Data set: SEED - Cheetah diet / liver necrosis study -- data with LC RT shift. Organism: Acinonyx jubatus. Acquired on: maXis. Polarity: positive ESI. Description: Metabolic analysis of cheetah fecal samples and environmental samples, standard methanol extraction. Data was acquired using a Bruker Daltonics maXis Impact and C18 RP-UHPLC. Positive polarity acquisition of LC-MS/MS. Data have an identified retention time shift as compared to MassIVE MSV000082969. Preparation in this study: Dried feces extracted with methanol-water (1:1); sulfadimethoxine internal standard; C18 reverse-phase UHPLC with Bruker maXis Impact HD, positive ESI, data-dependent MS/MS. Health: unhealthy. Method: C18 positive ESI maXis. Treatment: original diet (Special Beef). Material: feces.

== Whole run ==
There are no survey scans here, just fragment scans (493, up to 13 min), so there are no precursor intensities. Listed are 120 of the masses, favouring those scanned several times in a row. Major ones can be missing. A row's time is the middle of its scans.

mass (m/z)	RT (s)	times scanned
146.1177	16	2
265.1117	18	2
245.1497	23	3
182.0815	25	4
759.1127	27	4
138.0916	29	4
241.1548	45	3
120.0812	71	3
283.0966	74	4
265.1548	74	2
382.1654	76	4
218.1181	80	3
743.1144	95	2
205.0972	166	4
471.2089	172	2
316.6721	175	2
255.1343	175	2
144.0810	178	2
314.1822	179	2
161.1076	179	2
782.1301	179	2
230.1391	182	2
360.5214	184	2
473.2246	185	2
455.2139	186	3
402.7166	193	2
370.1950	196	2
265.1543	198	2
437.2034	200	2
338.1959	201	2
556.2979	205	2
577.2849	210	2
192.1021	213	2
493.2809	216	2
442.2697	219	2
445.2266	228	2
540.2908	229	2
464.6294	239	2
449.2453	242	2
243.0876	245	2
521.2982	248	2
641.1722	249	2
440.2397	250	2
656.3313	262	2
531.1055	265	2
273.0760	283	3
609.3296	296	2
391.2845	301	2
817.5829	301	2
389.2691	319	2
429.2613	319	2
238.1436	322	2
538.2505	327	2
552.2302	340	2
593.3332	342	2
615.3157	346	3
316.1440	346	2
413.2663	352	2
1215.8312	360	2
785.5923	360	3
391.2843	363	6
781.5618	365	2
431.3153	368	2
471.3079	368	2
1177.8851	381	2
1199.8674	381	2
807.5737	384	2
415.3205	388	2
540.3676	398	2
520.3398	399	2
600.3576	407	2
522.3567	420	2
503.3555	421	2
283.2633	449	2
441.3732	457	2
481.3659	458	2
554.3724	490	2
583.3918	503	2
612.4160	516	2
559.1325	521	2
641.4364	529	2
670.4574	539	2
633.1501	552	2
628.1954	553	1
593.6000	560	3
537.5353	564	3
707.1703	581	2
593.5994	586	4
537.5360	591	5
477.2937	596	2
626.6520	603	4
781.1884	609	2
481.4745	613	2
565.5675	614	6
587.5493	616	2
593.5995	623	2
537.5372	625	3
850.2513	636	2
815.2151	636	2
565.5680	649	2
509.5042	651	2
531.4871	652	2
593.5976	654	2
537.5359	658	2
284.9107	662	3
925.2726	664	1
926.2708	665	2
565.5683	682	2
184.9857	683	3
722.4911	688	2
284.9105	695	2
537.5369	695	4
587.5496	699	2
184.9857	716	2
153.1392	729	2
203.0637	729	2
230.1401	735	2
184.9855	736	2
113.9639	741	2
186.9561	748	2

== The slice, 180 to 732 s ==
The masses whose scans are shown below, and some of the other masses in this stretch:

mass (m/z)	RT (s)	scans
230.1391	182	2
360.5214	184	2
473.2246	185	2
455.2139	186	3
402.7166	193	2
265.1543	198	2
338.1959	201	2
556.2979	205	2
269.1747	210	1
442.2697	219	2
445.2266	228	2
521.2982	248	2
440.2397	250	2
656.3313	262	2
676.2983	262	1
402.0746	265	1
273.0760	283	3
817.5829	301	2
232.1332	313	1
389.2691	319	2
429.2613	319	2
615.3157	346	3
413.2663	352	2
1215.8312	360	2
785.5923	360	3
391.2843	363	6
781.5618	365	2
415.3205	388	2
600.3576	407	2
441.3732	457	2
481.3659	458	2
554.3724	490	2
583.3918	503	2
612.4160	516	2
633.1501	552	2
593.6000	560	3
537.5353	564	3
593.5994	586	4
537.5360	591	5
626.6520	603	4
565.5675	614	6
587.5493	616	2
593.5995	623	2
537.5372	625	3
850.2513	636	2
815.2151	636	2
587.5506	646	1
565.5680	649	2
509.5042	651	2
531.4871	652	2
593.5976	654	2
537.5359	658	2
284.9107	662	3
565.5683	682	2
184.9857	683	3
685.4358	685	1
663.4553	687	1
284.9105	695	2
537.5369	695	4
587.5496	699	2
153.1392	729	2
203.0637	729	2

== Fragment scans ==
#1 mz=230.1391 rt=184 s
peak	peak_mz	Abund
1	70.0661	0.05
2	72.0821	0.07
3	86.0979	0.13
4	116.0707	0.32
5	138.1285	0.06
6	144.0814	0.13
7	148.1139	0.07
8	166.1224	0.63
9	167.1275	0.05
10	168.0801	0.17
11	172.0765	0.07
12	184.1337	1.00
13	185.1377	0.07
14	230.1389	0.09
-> Ion C11H20NO4+, likely [M+H]+ of C11H19NO4; structure open. Confidence 0.91.
Peaks:
  70.0661 = C4H8N+
  116.0707 = C5H10NO2+
  138.1285 = C9H16N+ loss of C2H4O4
  144.0814 = C10H10N+
  166.1224 = C10H16NO+ loss of CH2O2 + H2O
  184.1337 = C10H18NO2+ loss of CH2O2
  230.1389 = C11H20NO4+ precursor

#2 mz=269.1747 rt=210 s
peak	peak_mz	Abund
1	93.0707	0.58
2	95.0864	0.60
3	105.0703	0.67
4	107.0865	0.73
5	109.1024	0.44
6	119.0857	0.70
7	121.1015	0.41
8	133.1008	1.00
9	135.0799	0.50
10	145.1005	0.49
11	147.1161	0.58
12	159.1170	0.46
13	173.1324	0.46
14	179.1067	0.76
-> The ion is C15H25O4+. Confidence 1.00. Class: Prenol lipids.
Structure candidates for C15H24O4 [M+H]+, most likely first:
  0.06 Deoxydihydro-artemisinin, CC1CCC2C(C)C(O)OC3OC4(C)CCC1C32O4
  0.04 CC1CCC2C(C)COC3OC4(C)CCC1C32OO4
  0.90 not listed
Peaks:
  93.0707 = C7H9+
  95.0864 = C7H11+
  105.0703 = C8H9+
  107.0865 = C8H11+
  119.0857 = C9H11+
  121.1015 = C9H13+
  133.1008 = C10H13+
  135.0799 = C9H11O+
  145.1005 = C11H13+
  147.1161 = C11H15+
  159.1170 = C12H15+
  173.1324 = C13H17+
  179.1067 = C11H15O2+ loss of C4H10O2

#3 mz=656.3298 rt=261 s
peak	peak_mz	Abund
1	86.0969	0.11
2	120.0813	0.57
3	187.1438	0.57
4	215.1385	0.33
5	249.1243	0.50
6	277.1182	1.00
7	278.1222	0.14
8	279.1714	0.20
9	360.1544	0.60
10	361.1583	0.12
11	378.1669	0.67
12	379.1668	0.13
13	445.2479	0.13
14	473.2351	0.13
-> Ion C33H46N5O9+, likely [M+H]+ of C33H45N5O9; structure open. Confidence 0.99.
Structure candidates for C33H45N5O9 [M+H]+, most likely first:
  0.12 CCC(C)C(NC(=O)C(NC(=O)C(CCC(=O)O)NC(=O)C(N)Cc1ccccc1)C(C)O)C(=O)NC(Cc1ccccc1)C(=O)O (in silico)
  0.07 CC(C)CC(NC(=O)C(NC(=O)C(CCC(=O)O)NC(=O)C(N)Cc1ccccc1)C(C)O)C(=O)NC(Cc1ccccc1)C(=O)O (in silico)
  0.81 not listed
Peaks:
  86.0969 = C5H12N+
  120.0813 = C8H10N+
  187.1438 = C9H19N2O2+
  215.1385 = C10H19N2O3+
  249.1243 = C13H17N2O3+
  277.1182 = C14H17N2O4+
  279.1714 = C15H23N2O3+
  360.1544 = C18H22N3O5+
  378.1669 = C18H24N3O6+
  379.1668 = C22H23N2O4+
  445.2479 = C28H33N2O3+
  473.2351 = C30H33O5+

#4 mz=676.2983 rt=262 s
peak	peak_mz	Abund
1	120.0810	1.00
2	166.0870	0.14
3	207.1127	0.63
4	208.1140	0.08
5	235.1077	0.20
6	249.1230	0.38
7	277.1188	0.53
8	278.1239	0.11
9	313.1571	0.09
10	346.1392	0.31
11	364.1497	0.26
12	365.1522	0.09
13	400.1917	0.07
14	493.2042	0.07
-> Ion C35H42N5O9+, likely [M+H]+ of C35H41N5O9; structure open. Confidence 0.97.
Structure candidates for C35H41N5O9 [M+H]+, most likely first:
  0.19 NC(Cc1ccccc1)C(=O)NC(CCC(=O)O)C(=O)NC(CO)C(=O)NC(Cc1ccccc1)C(=O)NC(Cc1ccccc1)C(=O)O (in silico)
  0.03 NC(CO)C(=O)NC(Cc1ccccc1)C(=O)NC(CCC(=O)O)C(=O)NC(Cc1ccccc1)C(=O)NC(Cc1ccccc1)C(=O)O (in silico)
  0.78 not listed
Peaks:
  120.0810 = C8H10N+
  166.0870 = C9H12NO2+
  207.1127 = C11H15N2O2+
  235.1077 = C12H15N2O3+
  249.1230 = C13H17N2O3+
  277.1188 = C14H17N2O4+
  346.1392 = C17H20N3O5+
  364.1497 = C17H22N3O6+
  400.1917 = C26H26NO3+

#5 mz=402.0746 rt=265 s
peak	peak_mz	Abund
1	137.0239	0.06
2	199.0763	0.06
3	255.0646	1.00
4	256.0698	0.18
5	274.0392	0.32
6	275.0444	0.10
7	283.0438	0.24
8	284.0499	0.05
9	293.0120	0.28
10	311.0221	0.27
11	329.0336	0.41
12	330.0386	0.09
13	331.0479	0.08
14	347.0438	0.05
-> Level 4: C16H14F3N3O4S | [M+H]+.
Peaks:
  283.0438 = C13H12FO4S+
  293.0120 = C14H6F3NOS+•
  311.0221 = C14H8F3NO2S+•
  329.0336 = C14H10F3NO3S+•

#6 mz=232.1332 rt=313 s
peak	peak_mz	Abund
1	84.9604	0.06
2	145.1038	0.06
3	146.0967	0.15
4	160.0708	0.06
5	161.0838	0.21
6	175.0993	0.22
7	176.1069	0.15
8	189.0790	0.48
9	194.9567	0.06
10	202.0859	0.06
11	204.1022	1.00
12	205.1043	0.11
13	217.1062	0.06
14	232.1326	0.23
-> The ion is C14H18NO2+. Confidence 0.99.
Structure candidates for C14H17NO2 [M+H]+, most likely first:
  0.16 6-ethoxy-2,2,4-trimethylquinolin-8-one, CCOC1=CC(=O)C2=NC(C)(C)C=C(C)C2=C1
  0.84 not listed
Peaks:
  146.0967 = C10H12N+ loss of C4H6O2
  161.0838 = C10H11NO+•
  175.0993 = C11H13NO+•
  176.1069 = C11H14NO+ loss of C3H4O
  189.0790 = C11H11NO2+•
  202.0859 = C12H12NO2+ loss of C2H6
  204.1022 = C12H14NO2+ loss of C2H4
  232.1326 = C14H18NO2+ precursor

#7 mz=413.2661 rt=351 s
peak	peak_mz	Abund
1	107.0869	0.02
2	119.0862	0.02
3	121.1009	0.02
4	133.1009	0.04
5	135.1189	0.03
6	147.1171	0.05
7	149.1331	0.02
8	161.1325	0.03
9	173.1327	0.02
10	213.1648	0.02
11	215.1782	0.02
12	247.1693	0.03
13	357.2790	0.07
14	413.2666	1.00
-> Ion formula probably C24H38NaO4+. Confidence 0.74.
Peaks:
  119.0862 = C9H11+
  121.1009 = C9H13+
  133.1009 = C10H13+
  147.1171 = C11H15+
  149.1331 = C11H17+
  161.1325 = C12H17+
  173.1327 = C13H17+
  213.1648 = C16H21+
  247.1693 = C16H23O2+
  413.2666 = C24H38NaO4+ precursor

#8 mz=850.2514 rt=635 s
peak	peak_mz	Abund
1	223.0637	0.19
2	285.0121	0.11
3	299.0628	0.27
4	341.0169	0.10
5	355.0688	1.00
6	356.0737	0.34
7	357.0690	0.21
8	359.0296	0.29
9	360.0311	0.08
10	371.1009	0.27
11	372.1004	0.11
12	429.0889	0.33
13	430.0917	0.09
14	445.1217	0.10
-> Reads as siloxane background ion. Confidence 0.95.

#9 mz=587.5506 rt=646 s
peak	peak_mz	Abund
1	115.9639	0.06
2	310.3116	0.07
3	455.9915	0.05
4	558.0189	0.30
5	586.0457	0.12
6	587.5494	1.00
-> The ion is C36H72N2NaO2+. Another ion of the same compound would help confirm this.

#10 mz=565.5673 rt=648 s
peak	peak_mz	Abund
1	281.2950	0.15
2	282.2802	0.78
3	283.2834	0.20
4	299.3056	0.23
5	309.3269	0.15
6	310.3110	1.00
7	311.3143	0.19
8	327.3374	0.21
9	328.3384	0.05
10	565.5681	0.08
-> Likely N-[2-(hexadecanoylamino)ethyl]octadecanamide, CCCCCCCCCCCCCCCCCC(=O)NCCNC(=O)CCCCCCCCCCCCCCC or a close isomer (C36H72N2O2, [M+H]+). Confidence 0.73.
Peaks:
  281.2950 = C18H37N2+
  282.2802 = C18H36NO+
  299.3056 = C18H39N2O+
  309.3269 = C20H41N2+
  310.3110 = C20H40NO+
  327.3374 = C20H43N2O+
  565.5681 = C36H73N2O2+ precursor

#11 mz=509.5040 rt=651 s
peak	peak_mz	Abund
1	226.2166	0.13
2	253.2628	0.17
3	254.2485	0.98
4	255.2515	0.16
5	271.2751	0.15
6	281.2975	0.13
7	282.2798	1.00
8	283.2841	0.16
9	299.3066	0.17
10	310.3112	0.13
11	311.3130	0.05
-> [M+H]+ of C32H64N2O2; a weak lead is N-[2-(tetradecanoylamino)ethyl]hexadecanamide, CCCCCCCCCCCCCCCC(=O)NCCNC(=O)CCCCCCCCCCCCC or something close to it. Confidence 0.50. Class: Fatty Acyls.
Peaks:
  226.2166 = C14H28NO+
  254.2485 = C16H32NO+
  271.2751 = C16H35N2O+
  282.2798 = C18H36NO+
  299.3066 = C18H39N2O+
  310.3112 = C20H40NO+

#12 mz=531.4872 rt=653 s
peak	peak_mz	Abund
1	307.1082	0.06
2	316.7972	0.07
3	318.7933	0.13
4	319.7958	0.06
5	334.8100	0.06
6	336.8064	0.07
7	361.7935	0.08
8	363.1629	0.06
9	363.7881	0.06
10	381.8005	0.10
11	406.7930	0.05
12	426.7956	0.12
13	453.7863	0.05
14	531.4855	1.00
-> Appears at about the same time as scan 11, and the two masses fit one molecule, C32H64N2O2, as [M+H]+ there and [M+Na]+ here. That would make the ion C32H64N2NaO2+.

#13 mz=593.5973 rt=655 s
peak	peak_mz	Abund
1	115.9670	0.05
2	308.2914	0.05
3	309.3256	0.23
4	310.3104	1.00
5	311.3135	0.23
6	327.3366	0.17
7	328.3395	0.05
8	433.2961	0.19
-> Likely CCCCCCCCCCCCCCCCCC(=O)NCCNC(=O)CCCCCCCCCCCCCCCCC or a close isomer (C38H76N2O2, [M+H]+). Confidence 0.75.
Peaks:
  309.3256 = C20H41N2+
  310.3104 = C20H40NO+
  327.3366 = C20H43N2O+

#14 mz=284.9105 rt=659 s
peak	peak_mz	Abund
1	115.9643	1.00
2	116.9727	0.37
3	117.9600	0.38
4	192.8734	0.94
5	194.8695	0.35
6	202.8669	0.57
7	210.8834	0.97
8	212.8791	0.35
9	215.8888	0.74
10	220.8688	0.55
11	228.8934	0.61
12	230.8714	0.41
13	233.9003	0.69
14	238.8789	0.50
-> Reads as inorganic or metal-containing ion. Confidence 0.80.

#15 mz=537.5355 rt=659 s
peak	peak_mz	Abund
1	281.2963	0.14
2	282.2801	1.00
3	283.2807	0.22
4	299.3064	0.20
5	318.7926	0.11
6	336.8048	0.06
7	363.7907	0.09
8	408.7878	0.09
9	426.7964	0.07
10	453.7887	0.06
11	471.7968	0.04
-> [M+H]+ of C34H68N2O2; a weak lead is N-[2-(hexadecanoylamino)ethyl]hexadecanamide, CCCCCCCCCCCCCCCC(=O)NCCNC(=O)CCCCCCCCCCCCCCC or something close to it. Confidence 0.65. Class: Fatty Acyls.
Peaks:
  281.2963 = C18H37N2+
  282.2801 = C18H36NO+
  299.3064 = C18H39N2O+

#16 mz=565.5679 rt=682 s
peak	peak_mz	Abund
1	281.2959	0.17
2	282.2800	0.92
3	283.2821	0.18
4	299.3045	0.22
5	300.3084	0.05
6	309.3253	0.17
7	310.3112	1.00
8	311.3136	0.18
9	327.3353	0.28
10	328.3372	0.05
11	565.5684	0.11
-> Ion formula probably C36H73N2O2+. This scan alone may not settle the call. Confidence 0.69.
Structure candidates for C36H72N2O2 [M+H]+, most likely first:
  0.49 N-[2-(hexadecanoylamino)ethyl]octadecanamide, CCCCCCCCCCCCCCCCCC(=O)NCCNC(=O)CCCCCCCCCCCCCCC
  0.51 not listed
Peaks:
  281.2959 = C18H37N2+
  282.2800 = C18H36NO+
  310.3112 = C20H40NO+
  565.5684 = C36H73N2O2+ precursor

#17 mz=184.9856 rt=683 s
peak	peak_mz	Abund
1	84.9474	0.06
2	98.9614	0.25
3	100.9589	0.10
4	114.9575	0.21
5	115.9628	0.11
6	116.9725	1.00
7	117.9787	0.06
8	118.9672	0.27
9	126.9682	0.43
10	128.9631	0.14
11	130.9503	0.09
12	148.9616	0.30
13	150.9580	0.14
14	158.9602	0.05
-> Reads as inorganic or metal-containing ion. Confidence 0.80.

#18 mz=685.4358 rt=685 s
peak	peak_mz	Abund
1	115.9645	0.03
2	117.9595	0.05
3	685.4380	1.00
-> Ion formula probably C42H63NaO4P+. This scan alone may not settle the call.

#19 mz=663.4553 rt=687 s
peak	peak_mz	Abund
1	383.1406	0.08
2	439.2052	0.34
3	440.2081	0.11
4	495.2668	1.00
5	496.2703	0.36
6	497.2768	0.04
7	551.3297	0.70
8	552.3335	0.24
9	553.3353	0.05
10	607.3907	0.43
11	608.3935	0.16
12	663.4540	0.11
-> [M+H]+ of Tris(2,4-di-tert-butylphenyl)phosphate (C42H63O4P); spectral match. CC(C)(C)c1ccc(OP(=O)(Oc2ccc(C(C)(C)C)cc2C(C)(C)C)Oc2ccc(C(C)(C)C)cc2C(C)(C)C)c(C(C)(C)C)c1.
Peaks:
  383.1406 = C22H24O4P+
  439.2052 = C26H32O4P+
  495.2668 = C30H40O4P+
  551.3297 = C34H48O4P+
  607.3907 = C38H56O4P+ loss of C4H8
  663.4540 = C42H64O4P+ precursor

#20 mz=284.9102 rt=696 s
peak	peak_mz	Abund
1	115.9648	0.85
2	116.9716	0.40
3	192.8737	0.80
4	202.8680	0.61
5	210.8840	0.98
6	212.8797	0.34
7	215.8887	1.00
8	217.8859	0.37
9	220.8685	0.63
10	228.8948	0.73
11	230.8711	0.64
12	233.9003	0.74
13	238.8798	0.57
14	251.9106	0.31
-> Reads as inorganic or metal-containing ion. Confidence 0.80.

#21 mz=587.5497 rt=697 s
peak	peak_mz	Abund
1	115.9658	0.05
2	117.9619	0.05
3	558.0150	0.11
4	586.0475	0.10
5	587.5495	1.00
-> Reads as inorganic or metal-containing ion. This scan alone may not settle the call. Confidence 0.78.

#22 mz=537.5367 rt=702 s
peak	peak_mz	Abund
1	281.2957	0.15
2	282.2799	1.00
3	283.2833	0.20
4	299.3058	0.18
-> [M+H]+ of C34H68N2O2; a weak lead is N-[2-(hexadecanoylamino)ethyl]hexadecanamide, CCCCCCCCCCCCCCCC(=O)NCCNC(=O)CCCCCCCCCCCCCCC or something close to it. Confidence 0.68.
Peaks:
  281.2957 = C18H37N2+
  282.2799 = C18H36NO+
  299.3058 = C18H39N2O+

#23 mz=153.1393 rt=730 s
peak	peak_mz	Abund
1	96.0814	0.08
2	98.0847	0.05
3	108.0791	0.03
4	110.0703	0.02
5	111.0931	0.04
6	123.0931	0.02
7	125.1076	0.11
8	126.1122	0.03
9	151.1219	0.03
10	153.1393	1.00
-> Ion formula probably C9H17N2+. This scan alone may not settle the call. Confidence 0.81.
Peaks:
  96.0814 = C6H10N+ loss of C3H7N
  125.1076 = C7H13N2+ loss of C2H4
  153.1393 = C9H17N2+ precursor

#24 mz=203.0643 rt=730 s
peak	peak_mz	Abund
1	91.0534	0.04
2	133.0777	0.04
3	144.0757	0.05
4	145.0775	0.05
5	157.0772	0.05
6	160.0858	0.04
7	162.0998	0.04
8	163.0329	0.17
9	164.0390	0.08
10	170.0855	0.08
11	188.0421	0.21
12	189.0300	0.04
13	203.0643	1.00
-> The ion is C11H11N2S+. This scan alone may not settle the call.

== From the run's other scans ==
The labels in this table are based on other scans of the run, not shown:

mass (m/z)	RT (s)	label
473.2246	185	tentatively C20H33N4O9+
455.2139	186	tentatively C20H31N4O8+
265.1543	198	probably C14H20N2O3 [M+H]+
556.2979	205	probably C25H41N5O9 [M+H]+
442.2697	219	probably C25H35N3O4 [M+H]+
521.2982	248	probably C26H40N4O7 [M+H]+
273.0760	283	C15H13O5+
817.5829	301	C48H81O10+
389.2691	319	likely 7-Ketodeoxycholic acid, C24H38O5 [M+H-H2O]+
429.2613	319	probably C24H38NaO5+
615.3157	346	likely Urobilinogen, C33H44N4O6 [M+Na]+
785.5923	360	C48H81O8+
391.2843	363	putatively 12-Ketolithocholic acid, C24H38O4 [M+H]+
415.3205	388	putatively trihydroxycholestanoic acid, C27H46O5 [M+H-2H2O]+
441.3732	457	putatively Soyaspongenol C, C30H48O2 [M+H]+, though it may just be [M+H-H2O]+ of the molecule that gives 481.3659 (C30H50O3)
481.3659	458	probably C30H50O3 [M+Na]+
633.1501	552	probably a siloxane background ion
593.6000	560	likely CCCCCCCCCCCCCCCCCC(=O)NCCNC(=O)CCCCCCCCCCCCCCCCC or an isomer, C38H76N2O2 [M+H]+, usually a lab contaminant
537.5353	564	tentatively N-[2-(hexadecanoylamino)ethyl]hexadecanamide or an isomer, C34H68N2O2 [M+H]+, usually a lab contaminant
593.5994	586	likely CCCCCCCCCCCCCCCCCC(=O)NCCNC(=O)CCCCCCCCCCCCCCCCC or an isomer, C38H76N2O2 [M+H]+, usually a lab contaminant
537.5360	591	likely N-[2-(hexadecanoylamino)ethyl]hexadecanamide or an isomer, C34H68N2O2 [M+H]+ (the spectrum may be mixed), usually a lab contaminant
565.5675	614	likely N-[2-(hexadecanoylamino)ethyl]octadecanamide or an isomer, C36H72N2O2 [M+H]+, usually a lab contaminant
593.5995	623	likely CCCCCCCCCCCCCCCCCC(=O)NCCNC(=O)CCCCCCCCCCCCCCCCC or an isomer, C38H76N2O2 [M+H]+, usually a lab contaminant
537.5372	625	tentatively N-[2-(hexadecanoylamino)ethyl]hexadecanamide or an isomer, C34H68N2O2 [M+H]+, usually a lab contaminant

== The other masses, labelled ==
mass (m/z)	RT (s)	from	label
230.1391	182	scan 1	probably C11H19NO4 [M+H]+
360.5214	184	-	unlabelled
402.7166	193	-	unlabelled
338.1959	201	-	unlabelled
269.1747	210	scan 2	C15H25O4+
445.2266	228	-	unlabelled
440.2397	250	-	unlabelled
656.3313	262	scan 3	probably C33H45N5O9 [M+H]+
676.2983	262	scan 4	probably C35H41N5O9 [M+H]+
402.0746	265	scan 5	probably C16H14F3N3O4S [M+H]+
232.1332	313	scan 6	C14H18NO2+
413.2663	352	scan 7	tentatively C24H38NaO4+
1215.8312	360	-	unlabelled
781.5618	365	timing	probably [2M+H]+ of the molecule that gives 391.2843 (putatively 12-Ketolithocholic acid)
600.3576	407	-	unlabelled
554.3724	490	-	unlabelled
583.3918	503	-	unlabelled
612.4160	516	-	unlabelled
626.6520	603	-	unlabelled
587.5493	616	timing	probably [M+Na]+ of the molecule that gives 565.5675 (likely N-[2-(hexadecanoylamino)ethyl]octadecanamide or an isomer), usually a lab contaminant
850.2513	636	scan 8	probably a siloxane background ion
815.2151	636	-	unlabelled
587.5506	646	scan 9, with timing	probably [M+Na]+ of the molecule that gives 565.5680 (likely N-[2-(hexadecanoylamino)ethyl]octadecanamide or an isomer), usually a lab contaminant
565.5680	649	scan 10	likely N-[2-(hexadecanoylamino)ethyl]octadecanamide or an isomer, C36H72N2O2 [M+H]+, usually a lab contaminant
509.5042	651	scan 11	tentatively N-[2-(tetradecanoylamino)ethyl]hexadecanamide or an isomer, C32H64N2O2 [M+H]+, usually a lab contaminant
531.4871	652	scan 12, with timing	probably [M+Na]+ of the molecule that gives 509.5042 (C32H64N2O2), usually a lab contaminant
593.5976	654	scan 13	likely CCCCCCCCCCCCCCCCCC(=O)NCCNC(=O)CCCCCCCCCCCCCCCCC or an isomer, C38H76N2O2 [M+H]+, usually a lab contaminant
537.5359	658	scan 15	tentatively N-[2-(hexadecanoylamino)ethyl]hexadecanamide or an isomer, C34H68N2O2 [M+H]+, usually a lab contaminant
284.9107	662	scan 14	probably an inorganic or metal-containing ion
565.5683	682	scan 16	tentatively C36H73N2O2+
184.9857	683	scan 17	probably an inorganic or metal-containing ion
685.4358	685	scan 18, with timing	probably [M+Na]+ of the molecule that gives 663.4553 (putatively Tris(2,4-di-tert-butylphenyl)phosphate), usually a lab contaminant
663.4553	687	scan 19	putatively Tris(2,4-di-tert-butylphenyl)phosphate, C42H63O4P [M+H]+, usually a lab contaminant
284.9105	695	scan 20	probably an inorganic or metal-containing ion
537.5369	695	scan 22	tentatively N-[2-(hexadecanoylamino)ethyl]hexadecanamide or an isomer, C34H68N2O2 [M+H]+, usually a lab contaminant
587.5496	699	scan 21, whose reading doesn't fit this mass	unlabelled
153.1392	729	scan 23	tentatively C9H17N2+
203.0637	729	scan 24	probably C11H11N2S+

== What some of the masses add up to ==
- At 363 s, 2 masses probably come from one molecule, putatively 12-Ketolithocholic acid (C24H38O4): 391.2843 [M+H]+ and 781.5618 [2M+H]+.
- At 614 s, 2 masses probably come from one molecule, likely N-[2-(hexadecanoylamino)ethyl]octadecanamide or an isomer (C36H72N2O2), usually a lab contaminant: 565.5675 [M+H]+ and 587.5493 [M+Na]+.
- At 649 s, 2 masses probably come from one molecule, likely N-[2-(hexadecanoylamino)ethyl]octadecanamide or an isomer (C36H72N2O2), usually a lab contaminant: 565.5680 [M+H]+ and 587.5506 [M+Na]+.
- At 651 s, 2 masses probably come from one molecule, tentatively N-[2-(tetradecanoylamino)ethyl]hexadecanamide or an isomer (C32H64N2O2), usually a lab contaminant: 509.5042 [M+H]+ and 531.4871 [M+Na]+.
- At 687 s, 2 masses probably come from one molecule, putatively Tris(2,4-di-tert-butylphenyl)phosphate (C42H63O4P), usually a lab contaminant: 663.4553 [M+H]+ and 685.4358 [M+Na]+.